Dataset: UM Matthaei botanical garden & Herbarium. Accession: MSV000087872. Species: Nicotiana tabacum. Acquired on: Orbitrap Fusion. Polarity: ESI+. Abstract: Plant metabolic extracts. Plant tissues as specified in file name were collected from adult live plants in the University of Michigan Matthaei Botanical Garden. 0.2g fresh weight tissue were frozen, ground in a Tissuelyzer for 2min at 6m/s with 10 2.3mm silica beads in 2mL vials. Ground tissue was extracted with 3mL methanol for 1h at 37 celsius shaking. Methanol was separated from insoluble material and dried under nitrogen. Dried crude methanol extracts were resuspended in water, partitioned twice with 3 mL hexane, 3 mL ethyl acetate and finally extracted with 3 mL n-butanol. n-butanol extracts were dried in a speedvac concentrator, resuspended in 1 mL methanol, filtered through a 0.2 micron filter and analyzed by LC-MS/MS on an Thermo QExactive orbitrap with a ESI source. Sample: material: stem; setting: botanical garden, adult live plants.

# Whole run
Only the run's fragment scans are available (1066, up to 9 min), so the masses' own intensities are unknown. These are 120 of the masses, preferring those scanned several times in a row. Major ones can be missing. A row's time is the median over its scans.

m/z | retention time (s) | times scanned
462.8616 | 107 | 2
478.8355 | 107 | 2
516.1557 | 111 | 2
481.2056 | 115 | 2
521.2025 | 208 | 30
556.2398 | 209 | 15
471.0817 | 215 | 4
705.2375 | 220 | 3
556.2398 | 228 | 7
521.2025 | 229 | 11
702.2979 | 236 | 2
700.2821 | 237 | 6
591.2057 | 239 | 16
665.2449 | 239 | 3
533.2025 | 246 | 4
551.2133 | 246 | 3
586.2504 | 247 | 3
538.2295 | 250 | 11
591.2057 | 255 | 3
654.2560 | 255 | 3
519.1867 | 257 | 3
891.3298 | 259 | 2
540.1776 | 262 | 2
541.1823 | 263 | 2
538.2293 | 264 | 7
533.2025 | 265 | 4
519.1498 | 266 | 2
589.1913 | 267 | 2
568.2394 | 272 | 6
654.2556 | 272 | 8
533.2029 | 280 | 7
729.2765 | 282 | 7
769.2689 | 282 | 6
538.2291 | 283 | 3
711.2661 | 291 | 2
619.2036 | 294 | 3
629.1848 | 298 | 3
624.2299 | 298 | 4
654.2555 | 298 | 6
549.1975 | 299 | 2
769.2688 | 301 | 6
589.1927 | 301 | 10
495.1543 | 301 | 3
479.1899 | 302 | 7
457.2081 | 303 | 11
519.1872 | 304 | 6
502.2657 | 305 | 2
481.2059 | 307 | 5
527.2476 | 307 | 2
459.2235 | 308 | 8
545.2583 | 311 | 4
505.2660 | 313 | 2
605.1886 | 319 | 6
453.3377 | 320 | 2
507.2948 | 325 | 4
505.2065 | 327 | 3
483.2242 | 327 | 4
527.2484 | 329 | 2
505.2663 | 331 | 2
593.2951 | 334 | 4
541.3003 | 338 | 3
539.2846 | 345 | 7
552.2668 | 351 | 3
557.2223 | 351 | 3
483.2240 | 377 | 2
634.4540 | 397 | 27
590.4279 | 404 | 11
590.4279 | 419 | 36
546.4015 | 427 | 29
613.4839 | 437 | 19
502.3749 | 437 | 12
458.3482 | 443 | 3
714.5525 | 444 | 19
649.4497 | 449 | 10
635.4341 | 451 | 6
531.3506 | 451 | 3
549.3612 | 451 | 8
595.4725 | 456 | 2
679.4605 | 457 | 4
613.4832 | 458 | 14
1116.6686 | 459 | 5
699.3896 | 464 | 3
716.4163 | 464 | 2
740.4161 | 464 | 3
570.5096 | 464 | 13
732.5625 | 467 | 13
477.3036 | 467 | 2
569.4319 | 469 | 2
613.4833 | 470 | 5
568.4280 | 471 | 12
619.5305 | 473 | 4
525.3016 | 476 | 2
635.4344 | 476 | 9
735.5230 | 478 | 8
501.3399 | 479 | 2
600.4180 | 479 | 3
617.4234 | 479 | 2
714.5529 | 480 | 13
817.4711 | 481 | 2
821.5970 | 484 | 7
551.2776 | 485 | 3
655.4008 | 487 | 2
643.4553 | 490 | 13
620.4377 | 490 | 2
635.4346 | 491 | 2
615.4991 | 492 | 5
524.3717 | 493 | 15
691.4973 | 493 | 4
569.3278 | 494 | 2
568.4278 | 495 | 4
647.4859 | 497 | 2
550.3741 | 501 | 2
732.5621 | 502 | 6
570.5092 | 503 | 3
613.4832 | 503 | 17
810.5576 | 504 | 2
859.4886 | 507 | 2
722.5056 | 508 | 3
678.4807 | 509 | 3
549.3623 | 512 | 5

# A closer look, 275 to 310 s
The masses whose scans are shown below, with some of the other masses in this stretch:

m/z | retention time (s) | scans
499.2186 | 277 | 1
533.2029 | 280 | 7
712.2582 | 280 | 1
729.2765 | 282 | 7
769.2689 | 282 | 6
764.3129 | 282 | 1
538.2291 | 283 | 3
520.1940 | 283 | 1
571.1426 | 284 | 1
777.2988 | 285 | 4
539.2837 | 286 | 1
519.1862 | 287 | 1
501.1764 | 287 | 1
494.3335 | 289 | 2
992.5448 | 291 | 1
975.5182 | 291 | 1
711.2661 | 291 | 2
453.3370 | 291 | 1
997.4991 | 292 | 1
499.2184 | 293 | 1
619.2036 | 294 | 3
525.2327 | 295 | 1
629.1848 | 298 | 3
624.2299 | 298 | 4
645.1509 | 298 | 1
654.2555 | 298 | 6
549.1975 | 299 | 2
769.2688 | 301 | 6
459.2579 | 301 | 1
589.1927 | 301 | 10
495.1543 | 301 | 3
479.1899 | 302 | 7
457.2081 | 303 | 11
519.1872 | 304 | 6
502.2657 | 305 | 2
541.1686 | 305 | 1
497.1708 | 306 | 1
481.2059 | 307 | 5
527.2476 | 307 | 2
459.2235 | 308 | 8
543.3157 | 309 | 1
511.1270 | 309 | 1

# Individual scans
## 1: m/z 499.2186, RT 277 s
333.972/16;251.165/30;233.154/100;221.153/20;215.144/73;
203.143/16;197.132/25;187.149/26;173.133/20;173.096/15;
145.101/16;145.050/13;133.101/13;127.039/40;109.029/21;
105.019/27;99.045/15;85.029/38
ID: Likely formula C24H34O11 ([M+H]+, ion C24H35O11+).
Peak formulas, by exact mass: 85.029 = C4H5O2+; 99.045 = C5H7O2+; 105.019 = C3H5O4+; 109.029 = C6H5O2+; 127.039 = C6H7O3+; 133.101 = C10H13+; 145.050 = C6H9O4+; 145.101 = C11H13+; 173.096 = C12H13O+; 173.133 = C13H17+; 187.149 = C14H19+; 203.143 = C14H19O+; 215.144 = C15H19O+; 221.153 = C14H21O2+; 233.154 = C15H21O2+; 251.165 = C15H23O3+

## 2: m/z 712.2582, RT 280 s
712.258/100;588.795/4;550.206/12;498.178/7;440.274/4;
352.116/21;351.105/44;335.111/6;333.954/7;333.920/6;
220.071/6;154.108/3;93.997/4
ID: Likely formula C34H43NO14 ([M+Na]+, ion C34H43NNaO14+). A better scan would help confirm this.
Peak formulas, by exact mass: 220.071 = C10H13NaO4+•; 335.111 = C15H20NaO7+; 351.105 = C15H20NaO8+; 352.116 = C18H19NNaO5+; 498.178 = C26H28NO9+; 550.206 = C28H33NNaO9+ (loss of C6H10O5); 712.258 = precursor

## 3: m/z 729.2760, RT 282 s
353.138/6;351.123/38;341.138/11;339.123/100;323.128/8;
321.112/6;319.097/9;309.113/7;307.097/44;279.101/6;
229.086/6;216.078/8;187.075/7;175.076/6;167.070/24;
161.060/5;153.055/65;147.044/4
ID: Composition C37H45O15+; not identified further.
Peak formulas, by exact mass: 147.044 = C9H7O2+; 153.055 = C8H9O3+; 161.060 = C10H9O2+; 167.070 = C9H11O3+; 175.076 = C11H11O2+; 187.075 = C12H11O2+; 229.086 = C14H13O3+; 279.101 = C18H15O3+; 307.097 = C19H15O4+; 309.113 = C19H17O4+; 319.097 = C20H15O4+; 321.112 = C20H17O4+; 323.128 = C20H19O4+; 339.123 = C20H19O5+; 341.138 = C20H21O5+; 351.123 = C21H19O5+; 353.138 = C21H21O5+

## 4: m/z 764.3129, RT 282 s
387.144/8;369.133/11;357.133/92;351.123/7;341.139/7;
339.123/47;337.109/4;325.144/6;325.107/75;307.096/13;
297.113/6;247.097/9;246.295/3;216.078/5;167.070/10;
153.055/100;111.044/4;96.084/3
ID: Likely formula C37H46O16 ([M+NH4]+, ion C37H50NO16+). Class: 2-arylbenzofuran flavonoids.
Peak formulas, by exact mass: 153.055 = C8H9O3+; 167.070 = C9H11O3+; 247.097 = C14H15O4+; 297.113 = C18H17O4+; 307.096 = C19H15O4+; 325.107 = C19H17O5+; 325.144 = C20H21O4+; 339.123 = C20H19O5+; 341.139 = C20H21O5+; 351.123 = C21H19O5+; 357.133 = C20H21O6+; 369.133 = C21H21O6+; 387.144 = C21H23O7+
Possible structures for C37H46O16 [M+NH4]+ (probability): 13% COc1cc(C(O)C(CO)Oc2c(OC)cc(C3Oc4c(OC)cc(C=CCO)cc4C3COC3OC(CO)C(O)C(O)C3O)cc2OC)ccc1O; 3% COc1cc(C(O)C(CO)Oc2c(OC)cc(C3Oc4c(OC)cc(C=CCO)cc4C3CO)cc2OC)ccc1OC1OC(CO)C(O)C(O)C1O (in silico); 84% other

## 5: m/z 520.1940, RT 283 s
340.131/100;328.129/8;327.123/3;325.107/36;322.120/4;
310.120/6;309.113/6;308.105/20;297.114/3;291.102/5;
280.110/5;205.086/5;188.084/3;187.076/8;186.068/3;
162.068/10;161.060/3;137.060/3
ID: Mass differences fit C6H12O6 to 340.131. Ranked ion formulas (unconfirmed): C22H35NO11P+ 0.22; C27H31NNaO8+ 0.12. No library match.

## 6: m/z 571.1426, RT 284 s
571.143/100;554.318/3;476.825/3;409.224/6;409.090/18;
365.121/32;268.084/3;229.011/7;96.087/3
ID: Likely formula C26H28O13 ([M+Na]+, ion C26H28NaO13+).
Peak formulas, by exact mass: 229.011 = C10H6NaO5+; 365.121 = C16H22NaO8+; 409.090 = C20H18NaO8+ (loss of C6H10O5); 571.143 = precursor

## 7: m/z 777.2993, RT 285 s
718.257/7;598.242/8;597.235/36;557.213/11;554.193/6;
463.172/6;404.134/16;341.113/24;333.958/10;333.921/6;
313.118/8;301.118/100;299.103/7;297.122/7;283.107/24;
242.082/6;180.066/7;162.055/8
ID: Ion formula probably C38H49O17+. Another ion of the same compound would help confirm this. Much of the strong signal is not assigned to this ion.

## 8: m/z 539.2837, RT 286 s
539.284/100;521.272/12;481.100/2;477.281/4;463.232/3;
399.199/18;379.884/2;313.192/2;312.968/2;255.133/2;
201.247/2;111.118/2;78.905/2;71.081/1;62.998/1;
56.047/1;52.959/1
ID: Ion formula probably C26H44NaO10+. A better scan would help confirm this.
Peak formulas, by exact mass: 111.118 = C8H15+; 399.199 = C18H32NaO8+ (loss of C8H12O2); 477.281 = C25H42NaO7+ (loss of CH2O3); 521.272 = C26H42NaO9+ (loss of H2O); 539.284 = precursor

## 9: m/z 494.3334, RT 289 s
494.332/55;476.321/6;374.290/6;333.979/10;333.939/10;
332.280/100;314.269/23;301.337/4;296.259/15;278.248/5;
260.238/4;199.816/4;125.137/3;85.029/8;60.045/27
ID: Likely formula C24H47NO9 ([M+H]+, ion C24H48NO9+). Class: Fatty Acyls.
Peak formulas, by exact mass: 60.045 = C2H6NO+; 85.029 = C4H5O2+; 260.238 = C18H30N+; 296.259 = C18H34NO2+ (loss of C6H14O7); 314.269 = C18H36NO3+ (loss of C6H12O6); 332.280 = C18H38NO4+ (loss of C6H10O5); 374.290 = C20H40NO5+ (loss of C4H8O4); 476.321 = C24H46NO8+ (loss of H2O); 494.332 = precursor

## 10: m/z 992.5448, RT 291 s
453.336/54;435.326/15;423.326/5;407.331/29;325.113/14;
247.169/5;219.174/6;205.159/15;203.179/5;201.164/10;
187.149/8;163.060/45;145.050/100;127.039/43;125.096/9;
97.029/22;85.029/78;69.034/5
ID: Likely formula C48H78O20 ([M+NH4]+, ion C48H82NO20+).
Peak formulas, by exact mass: 69.034 = C4H5O+; 85.029 = C4H5O2+; 97.029 = C5H5O2+; 125.096 = C8H13O+; 127.039 = C6H7O3+; 145.050 = C6H9O4+; 163.060 = C6H11O5+; 187.149 = C14H19+; 201.164 = C15H21+; 203.179 = C15H23+; 205.159 = C14H21O+; 219.174 = C15H23O+; 247.169 = C16H23O2+; 325.113 = C12H21O10+; 407.331 = C29H43O+; 423.326 = C29H43O2+; 435.326 = C30H43O2+; 453.336 = C30H45O3+

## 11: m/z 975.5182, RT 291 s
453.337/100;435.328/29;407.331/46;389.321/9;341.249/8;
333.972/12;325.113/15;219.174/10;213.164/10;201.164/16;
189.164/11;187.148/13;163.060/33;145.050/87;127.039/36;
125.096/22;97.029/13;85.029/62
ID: Elutes with scan 10, and the two masses fit one molecule, C48H78O20, as [M+NH4]+ there and [M+H]+ here. The ion is then C48H79O20+.
Peak formulas, by exact mass: 85.029 = C4H5O2+; 97.029 = C5H5O2+; 125.096 = C8H13O+; 127.039 = C6H7O3+; 145.050 = C6H9O4+; 163.060 = C6H11O5+; 187.148 = C14H19+; 189.164 = C14H21+; 201.164 = C15H21+; 213.164 = C16H21+; 219.174 = C15H23O+; 325.113 = C12H21O10+; 341.249 = C23H33O2+; 389.321 = C29H41+; 407.331 = C29H43O+; 435.328 = C30H43O2+; 453.337 = C30H45O3+

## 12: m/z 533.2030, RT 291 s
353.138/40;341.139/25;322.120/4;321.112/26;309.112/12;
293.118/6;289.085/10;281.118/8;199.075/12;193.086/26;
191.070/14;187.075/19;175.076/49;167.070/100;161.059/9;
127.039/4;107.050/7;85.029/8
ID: Tentatively COc1cc(C2Oc3c(OC)cc(C=CCO)cc3C2COC2OC(CO)C(O)C(O)C2O)cc(OC)c1O or a related isomer (C27H34O12, [M+H-H2O]+). Class: 2-arylbenzofuran flavonoids.
Peak formulas, by exact mass: 85.029 = C4H5O2+; 107.050 = C7H7O+; 127.039 = C6H7O3+; 161.059 = C10H9O2+; 167.070 = C9H11O3+; 175.076 = C11H11O2+; 187.075 = C12H11O2+; 191.070 = C11H11O3+; 193.086 = C11H13O3+; 199.075 = C13H11O2+; 281.118 = C18H17O3+; 289.085 = C19H13O3+; 293.118 = C19H17O3+; 309.112 = C19H17O4+; 321.112 = C20H17O4+; 341.139 = C20H21O5+ (loss of C7H12O6); 353.138 = C21H21O5+ (loss of C6H12O6)

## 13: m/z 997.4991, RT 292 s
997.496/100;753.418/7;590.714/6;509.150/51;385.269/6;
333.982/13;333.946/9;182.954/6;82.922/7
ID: Elutes with scan 10, and together they fit one molecule, C48H78O20, as [M+NH4]+ there and [M+Na]+ here. The ion is then C48H78NaO20+.
Peak formulas, by exact mass: 182.954 = C4NaO7+; 333.982 = C10H6O13+•; 753.418 = C41H62NaO11+; 997.496 = precursor
Possible structures for C48H78O20 [M+Na]+ (probability): 12% CC1CCC2(C(=O)OC3OC(COC4OC(CO)C(OC5OC(CO)C(O)C(O)C5O)C(O)C4O)C(O)C(O)C3O)CCC3(C)C(=CCC4C5(C)CC(O)C(O)C(C)(CO)C5CCC43C)C2C1C; 88% other

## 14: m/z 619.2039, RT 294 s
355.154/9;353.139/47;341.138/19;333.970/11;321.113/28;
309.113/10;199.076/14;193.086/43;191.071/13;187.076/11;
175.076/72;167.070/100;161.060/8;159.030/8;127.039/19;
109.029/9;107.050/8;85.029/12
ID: Composition C30H35O14+; not identified further.
Peak formulas, by exact mass: 85.029 = C4H5O2+; 107.050 = C7H7O+; 109.029 = C6H5O2+; 127.039 = C6H7O3+; 159.030 = C6H7O5+; 161.060 = C10H9O2+; 167.070 = C9H11O3+; 175.076 = C11H11O2+; 187.076 = C12H11O2+; 191.071 = C11H11O3+; 193.086 = C11H13O3+; 199.076 = C13H11O2+; 309.113 = C19H17O4+; 321.113 = C20H17O4+; 341.138 = C20H21O5+; 353.139 = C21H21O5+; 355.154 = C21H23O5+

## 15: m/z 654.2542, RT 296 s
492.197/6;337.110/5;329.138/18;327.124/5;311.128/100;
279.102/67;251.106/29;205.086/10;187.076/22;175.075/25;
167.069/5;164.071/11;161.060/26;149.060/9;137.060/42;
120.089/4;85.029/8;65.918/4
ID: Likely formula C34H39NO12 ([M+H]+, ion C34H40NO12+). A better scan would help confirm this.
Peak formulas, by exact mass: 85.029 = C4H5O2+; 137.060 = C8H9O2+; 149.060 = C9H9O2+; 161.060 = C10H9O2+; 164.071 = C9H10NO2+; 175.075 = C11H11O2+; 187.076 = C12H11O2+; 205.086 = C12H13O3+; 251.106 = C17H15O2+; 279.102 = C18H15O3+; 311.128 = C19H19O4+; 327.124 = C19H19O5+; 329.138 = C19H21O5+

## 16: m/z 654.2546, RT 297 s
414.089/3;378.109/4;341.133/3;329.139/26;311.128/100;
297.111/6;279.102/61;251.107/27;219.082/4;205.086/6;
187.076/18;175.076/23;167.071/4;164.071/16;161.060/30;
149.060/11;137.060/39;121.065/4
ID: Likely formula C34H39NO12 ([M+H]+, ion C34H40NO12+). A better scan would help confirm this.
Peak formulas, by exact mass: 137.060 = C8H9O2+; 149.060 = C9H9O2+; 161.060 = C10H9O2+; 164.071 = C9H10NO2+; 167.071 = C9H11O3+; 175.076 = C11H11O2+; 187.076 = C12H11O2+; 205.086 = C12H13O3+; 251.107 = C17H15O2+; 279.102 = C18H15O3+; 311.128 = C19H19O4+; 329.139 = C19H21O5+

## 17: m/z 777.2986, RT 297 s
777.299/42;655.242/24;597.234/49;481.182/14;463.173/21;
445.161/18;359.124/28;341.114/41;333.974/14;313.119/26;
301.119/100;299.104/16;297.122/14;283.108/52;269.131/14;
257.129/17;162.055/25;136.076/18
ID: Ion formula probably C39H45N4O13+.
Peak formulas, by exact mass: 136.076 = C8H10NO+; 162.055 = C9H8NO2+; 257.129 = C15H17N2O2+; 283.108 = C16H15N2O3+; 297.122 = C14H19NO6+•; 299.104 = C16H15N2O4+; 301.119 = C16H17N2O4+; 313.119 = C17H17N2O4+; 341.114 = C18H17N2O5+; 359.124 = C18H19N2O6+; 445.161 = C22H25N2O8+; 463.173 = C22H27N2O9+; 481.182 = C22H29N2O10+; 777.299 = precursor

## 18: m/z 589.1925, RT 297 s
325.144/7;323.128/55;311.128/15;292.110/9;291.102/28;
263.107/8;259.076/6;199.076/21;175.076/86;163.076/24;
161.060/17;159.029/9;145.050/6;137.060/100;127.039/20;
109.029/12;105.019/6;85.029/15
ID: Composition C29H33O13+; not identified further.
Peak formulas, by exact mass: 85.029 = C4H5O2+; 105.019 = C3H5O4+; 109.029 = C6H5O2+; 127.039 = C6H7O3+; 137.060 = C8H9O2+; 145.050 = C6H9O4+; 159.029 = C6H7O5+; 161.060 = C10H9O2+; 163.076 = C10H11O2+; 175.076 = C11H11O2+; 199.076 = C13H11O2+; 259.076 = C18H11O2+; 263.107 = C18H15O2+; 291.102 = C19H15O3+; 311.128 = C19H19O4+; 323.128 = C20H19O4+; 325.144 = C20H21O4+

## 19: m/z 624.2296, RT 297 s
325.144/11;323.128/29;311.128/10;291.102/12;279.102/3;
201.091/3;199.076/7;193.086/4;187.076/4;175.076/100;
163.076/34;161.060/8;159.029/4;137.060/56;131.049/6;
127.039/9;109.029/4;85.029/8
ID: Likely formula C29H34O14 ([M+NH4]+, ion C29H38NO14+). Class: 2-arylbenzofuran flavonoids.
Peak formulas, by exact mass: 85.029 = C4H5O2+; 109.029 = C6H5O2+; 127.039 = C6H7O3+; 131.049 = C9H7O+; 137.060 = C8H9O2+; 161.060 = C10H9O2+; 163.076 = C10H11O2+; 175.076 = C11H11O2+; 199.076 = C13H11O2+; 291.102 = C19H15O3+; 311.128 = C19H19O4+; 323.128 = C20H19O4+; 325.144 = C20H21O4+

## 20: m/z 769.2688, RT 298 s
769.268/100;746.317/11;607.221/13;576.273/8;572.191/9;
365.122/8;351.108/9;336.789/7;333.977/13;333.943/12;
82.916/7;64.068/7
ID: Likely formula C37H46O16 ([M+Na]+, ion C37H46NaO16+). A better scan would help confirm this.
Peak formulas, by exact mass: 333.977 = C8H7NaO13+•; 351.108 = C17H19O8+; 572.191 = C29H32O12+•; 769.268 = precursor

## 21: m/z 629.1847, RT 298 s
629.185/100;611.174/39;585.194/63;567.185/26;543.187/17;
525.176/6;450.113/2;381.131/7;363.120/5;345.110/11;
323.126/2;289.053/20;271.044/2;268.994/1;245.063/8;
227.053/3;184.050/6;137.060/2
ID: Elutes with scan 19, and together they fit one molecule, C29H34O14, as [M+NH4]+ there and [M+Na]+ here. The ion is then C29H34NaO14+.
Peak formulas, by exact mass: 227.053 = C8H12NaO6+; 245.063 = C8H14NaO7+; 289.053 = C9H14NaO9+; 345.110 = C20H18NaO4+; 363.120 = C20H20NaO5+; 381.131 = C20H22NaO6+; 567.185 = C28H32NaO11+ (loss of CH2O3); 585.194 = C28H34NaO12+ (loss of CO2); 611.174 = C29H32NaO13+ (loss of H2O); 629.185 = precursor

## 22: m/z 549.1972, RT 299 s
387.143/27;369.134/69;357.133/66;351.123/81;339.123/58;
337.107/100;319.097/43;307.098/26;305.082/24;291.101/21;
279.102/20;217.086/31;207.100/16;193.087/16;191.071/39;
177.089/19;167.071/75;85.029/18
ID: Tentatively COc1cc(C2Oc3c(OC)cc(C=CC=O)cc3C2COC2OC(CO)C(O)C(O)C2O)cc(OC)c1O or a related isomer (C27H32O12, [M+H]+). Class: 2-arylbenzofuran flavonoids.
Peak formulas, by exact mass: 85.029 = C4H5O2+; 167.071 = C9H11O3+; 191.071 = C11H11O3+; 193.087 = C11H13O3+; 217.086 = C13H13O3+; 279.102 = C18H15O3+; 291.101 = C19H15O3+; 307.098 = C19H15O4+; 337.107 = C20H17O5+; 339.123 = C20H19O5+; 351.123 = C21H19O5+ (loss of C6H14O7); 357.133 = C20H21O6+ (loss of C7H12O6); 369.134 = C21H21O6+ (loss of C6H12O6); 387.143 = C21H23O7+ (loss of C6H10O5)
Possible structures for C27H32O12 [M+H]+ (probability): 27% COc1cc(C2Oc3c(OC)cc(C=CC=O)cc3C2COC2OC(CO)C(O)C(O)C2O)cc(OC)c1O; 73% other

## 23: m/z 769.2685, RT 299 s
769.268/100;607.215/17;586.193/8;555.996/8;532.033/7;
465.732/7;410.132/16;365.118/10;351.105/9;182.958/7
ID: Likely formula C37H46O16 ([M+Na]+, ion C37H46NaO16+). Class: Lignan glycosides. A better scan would help confirm this.
Peak formulas, by exact mass: 351.105 = C15H20NaO8+; 365.118 = C25H17O3+; 410.132 = C30H18O2+•; 586.193 = C26H34O15+•; 607.215 = C31H36NaO11+ (loss of C6H10O5); 769.268 = precursor

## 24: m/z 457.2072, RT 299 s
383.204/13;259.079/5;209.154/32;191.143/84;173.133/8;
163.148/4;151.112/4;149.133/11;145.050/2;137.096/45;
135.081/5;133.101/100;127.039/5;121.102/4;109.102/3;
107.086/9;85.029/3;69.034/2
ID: Likely formula C22H32O10 ([M+H]+, ion C22H33O10+).
Peak formulas, by exact mass: 107.086 = C8H11+; 121.102 = C9H13+; 127.039 = C6H7O3+; 133.101 = C10H13+; 135.081 = C9H11O+; 137.096 = C9H13O+; 149.133 = C11H17+; 151.112 = C10H15O+; 163.148 = C12H19+; 173.133 = C13H17+; 191.143 = C13H19O+; 209.154 = C13H21O2+
Possible structures for C22H32O10 [M+H]+ (probability): 19% CC1=CC(=O)CC(C)(C)C1C=CC(C)OC1OC(COC(=O)CC(=O)O)C(O)C(O)C1O (in silico); 81% other

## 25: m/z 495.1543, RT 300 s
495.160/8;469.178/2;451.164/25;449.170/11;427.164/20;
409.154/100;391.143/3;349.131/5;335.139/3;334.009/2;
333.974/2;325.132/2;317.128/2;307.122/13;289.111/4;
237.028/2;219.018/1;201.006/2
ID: Mass differences fit CO2 to 451.164, C3H2O3 to 409.154. Ranked ion formulas (unconfirmed): C29H23N2O6+ 0.13. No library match.

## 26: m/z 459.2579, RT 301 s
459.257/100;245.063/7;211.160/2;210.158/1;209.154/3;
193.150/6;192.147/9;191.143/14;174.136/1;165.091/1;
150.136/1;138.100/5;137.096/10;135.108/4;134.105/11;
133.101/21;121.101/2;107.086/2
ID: Fragments with one fitting formula: 133.101 C10H13+, 121.101 C9H13+, 107.086 C8H11+. No formula scored well. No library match.

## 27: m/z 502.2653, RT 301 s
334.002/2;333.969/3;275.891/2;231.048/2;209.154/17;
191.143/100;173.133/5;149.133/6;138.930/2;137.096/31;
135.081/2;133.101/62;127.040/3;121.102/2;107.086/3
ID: Likely formula C24H36O10 ([M+NH4]+, ion C24H40NO10+). Class: Fatty Acyls.
Peak formulas, by exact mass: 133.101 = C10H13+; 137.096 = C9H13O+; 149.133 = C11H17+; 173.133 = C13H17+; 191.143 = C13H19O+; 209.154 = C13H21O2+

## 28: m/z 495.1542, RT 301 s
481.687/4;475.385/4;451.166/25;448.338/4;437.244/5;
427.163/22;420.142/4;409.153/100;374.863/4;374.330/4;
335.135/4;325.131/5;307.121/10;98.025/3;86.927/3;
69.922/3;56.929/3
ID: Ion formula probably C27H24N2NaO6+. Another ion of the same compound would help confirm this.
Peak formulas, by exact mass: 307.121 = C20H16N2Na+ (loss of C7H8O6); 325.131 = C20H18N2NaO+ (loss of C7H6O5); 409.153 = C24H22N2NaO3+ (loss of C3H2O3); 451.166 = C26H24N2NaO4+ (loss of CO2)

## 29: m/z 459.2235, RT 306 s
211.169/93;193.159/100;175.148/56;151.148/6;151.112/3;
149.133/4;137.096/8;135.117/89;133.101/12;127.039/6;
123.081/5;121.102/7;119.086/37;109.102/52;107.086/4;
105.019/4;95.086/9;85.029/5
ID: Tentatively CC1=CC(=O)CC(C)(C)C1CCC(C)OC1OC(COC(=O)CC(=O)O)C(O)C(O)C1O or a related isomer (C22H34O10, [M+H]+).
Peak formulas, by exact mass: 85.029 = C4H5O2+; 95.086 = C7H11+; 107.086 = C8H11+; 109.102 = C8H13+; 119.086 = C9H11+; 121.102 = C9H13+; 123.081 = C8H11O+; 127.039 = C6H7O3+; 133.101 = C10H13+; 135.117 = C10H15+; 137.096 = C9H13O+; 149.133 = C11H17+; 151.148 = C11H19+; 175.148 = C13H19+; 193.159 = C13H21O+; 211.169 = C13H23O2+

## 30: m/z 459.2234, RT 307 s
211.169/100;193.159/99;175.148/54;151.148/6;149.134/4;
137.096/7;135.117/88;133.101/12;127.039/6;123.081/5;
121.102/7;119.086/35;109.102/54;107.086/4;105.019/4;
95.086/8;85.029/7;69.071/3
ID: Tentatively CC1=CC(=O)CC(C)(C)C1CCC(C)OC1OC(COC(=O)CC(=O)O)C(O)C(O)C1O or a related isomer (C22H34O10, [M+H]+). Class: Fatty Acyls.
Peak formulas, by exact mass: 85.029 = C4H5O2+; 95.086 = C7H11+; 105.019 = C3H5O4+; 109.102 = C8H13+; 119.086 = C9H11+; 121.102 = C9H13+; 123.081 = C8H11O+; 127.039 = C6H7O3+; 133.101 = C10H13+; 135.117 = C10H15+; 137.096 = C9H13O+; 149.134 = C11H17+; 151.148 = C11H19+; 175.148 = C13H19+; 193.159 = C13H21O+; 211.169 = C13H23O2+

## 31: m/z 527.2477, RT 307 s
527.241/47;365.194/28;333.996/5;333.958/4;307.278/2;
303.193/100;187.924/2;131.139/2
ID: Likely formula C24H40O11 ([M+Na]+, ion C24H40NaO11+). A better scan would help confirm this.
Peak formulas, by exact mass: 303.193 = C17H28NaO3+; 365.194 = C18H30NaO6+ (loss of C6H10O5); 527.241 = precursor

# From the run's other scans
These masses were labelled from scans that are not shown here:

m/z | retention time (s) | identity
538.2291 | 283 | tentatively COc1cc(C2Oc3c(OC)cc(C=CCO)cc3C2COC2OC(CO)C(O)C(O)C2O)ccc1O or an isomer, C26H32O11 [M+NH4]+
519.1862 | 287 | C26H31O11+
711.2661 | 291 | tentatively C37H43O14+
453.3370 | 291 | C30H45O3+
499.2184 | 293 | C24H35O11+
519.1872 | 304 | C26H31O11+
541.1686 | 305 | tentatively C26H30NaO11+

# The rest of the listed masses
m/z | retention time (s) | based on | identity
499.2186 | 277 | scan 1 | probably C24H34O11 [M+H]+
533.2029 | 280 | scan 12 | tentatively COc1cc(C2Oc3c(OC)cc(C=CCO)cc3C2COC2OC(CO)C(O)C(O)C2O)cc(OC)c1O or an isomer, C27H34O12 [M+H-H2O]+
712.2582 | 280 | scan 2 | probably C34H43NO14 [M+Na]+
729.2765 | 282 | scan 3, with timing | probably [M+H-H2O]+ of the molecule that gives 764.3129 (C37H46O16)
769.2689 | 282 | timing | probably [M+Na]+ of the molecule that gives 764.3129 (C37H46O16)
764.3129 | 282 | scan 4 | probably C37H46O16 [M+NH4]+
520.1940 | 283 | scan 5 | unlabelled
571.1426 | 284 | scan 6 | probably C26H28O13 [M+Na]+
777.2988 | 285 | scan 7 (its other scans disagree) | tentatively C38H49O17+ (the spectrum may be mixed)
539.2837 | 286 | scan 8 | tentatively C26H44NaO10+
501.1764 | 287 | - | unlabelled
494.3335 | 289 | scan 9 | probably C24H47NO9 [M+H]+
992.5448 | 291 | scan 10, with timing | probably [M+NH4]+ of the molecule that gives 975.5182 (C48H78O20)
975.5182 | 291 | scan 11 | probably C48H78O20 [M+H]+
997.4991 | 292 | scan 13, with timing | probably [M+Na]+ of the molecule that gives 975.5182 (C48H78O20)
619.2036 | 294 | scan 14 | C30H35O14+
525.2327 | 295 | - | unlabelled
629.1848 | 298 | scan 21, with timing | probably [M+Na]+ of the molecule that gives 624.2299 (C29H34O14)
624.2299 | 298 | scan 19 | probably C29H34O14 [M+NH4]+
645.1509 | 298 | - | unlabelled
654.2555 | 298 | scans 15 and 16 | probably C34H39NO12 [M+H]+
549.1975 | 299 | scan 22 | tentatively COc1cc(C2Oc3c(OC)cc(C=CC=O)cc3C2COC2OC(CO)C(O)C(O)C2O)cc(OC)c1O or an isomer, C27H32O12 [M+H]+
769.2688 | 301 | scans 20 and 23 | probably C37H46O16 [M+Na]+
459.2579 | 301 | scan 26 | unlabelled
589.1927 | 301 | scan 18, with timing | probably [M+H-H2O]+ of the molecule that gives 624.2299 (C29H34O14)
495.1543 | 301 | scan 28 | tentatively C27H24N2NaO6+
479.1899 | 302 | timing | probably [M+Na]+ of the molecule that gives 457.2081 (C22H32O10)
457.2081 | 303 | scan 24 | probably C22H32O10 [M+H]+
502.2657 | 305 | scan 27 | probably C24H36O10 [M+NH4]+
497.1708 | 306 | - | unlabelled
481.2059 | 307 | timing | probably [M+Na]+ of the molecule that gives 459.2235 (C22H34O10)
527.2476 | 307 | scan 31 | probably C24H40O11 [M+Na]+
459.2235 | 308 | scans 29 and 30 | tentatively CC1=CC(=O)CC(C)(C)C1CCC(C)OC1OC(COC(=O)CC(=O)O)C(O)C(O)C1O or an isomer, C22H34O10 [M+H]+
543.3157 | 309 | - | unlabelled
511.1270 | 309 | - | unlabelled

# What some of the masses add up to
- At 282 s, 3 masses probably come from one molecule, C37H46O16: 764.3129 [M+NH4]+, 769.2689 [M+Na]+ and 729.2765 [M+H-H2O]+.
- At 291 s, 3 masses probably come from one molecule, C48H78O20: 975.5182 [M+H]+, 997.4991 [M+Na]+ and 992.5448 [M+NH4]+.
- At 298 s, 3 masses probably come from one molecule, C29H34O14: 624.2299 [M+NH4]+, 629.1848 [M+Na]+ and 589.1927 [M+H-H2O]+.
- At 303 s, 2 masses probably come from one molecule, C22H32O10: 457.2081 [M+H]+ and 479.1899 [M+Na]+.
- At 308 s, 2 masses probably come from one molecule, tentatively CC1=CC(=O)CC(C)(C)C1CCC(C)OC1OC(COC(=O)CC(=O)O)C(O)C(O)C1O or an isomer (C22H34O10): 459.2235 [M+H]+ and 481.2059 [M+Na]+.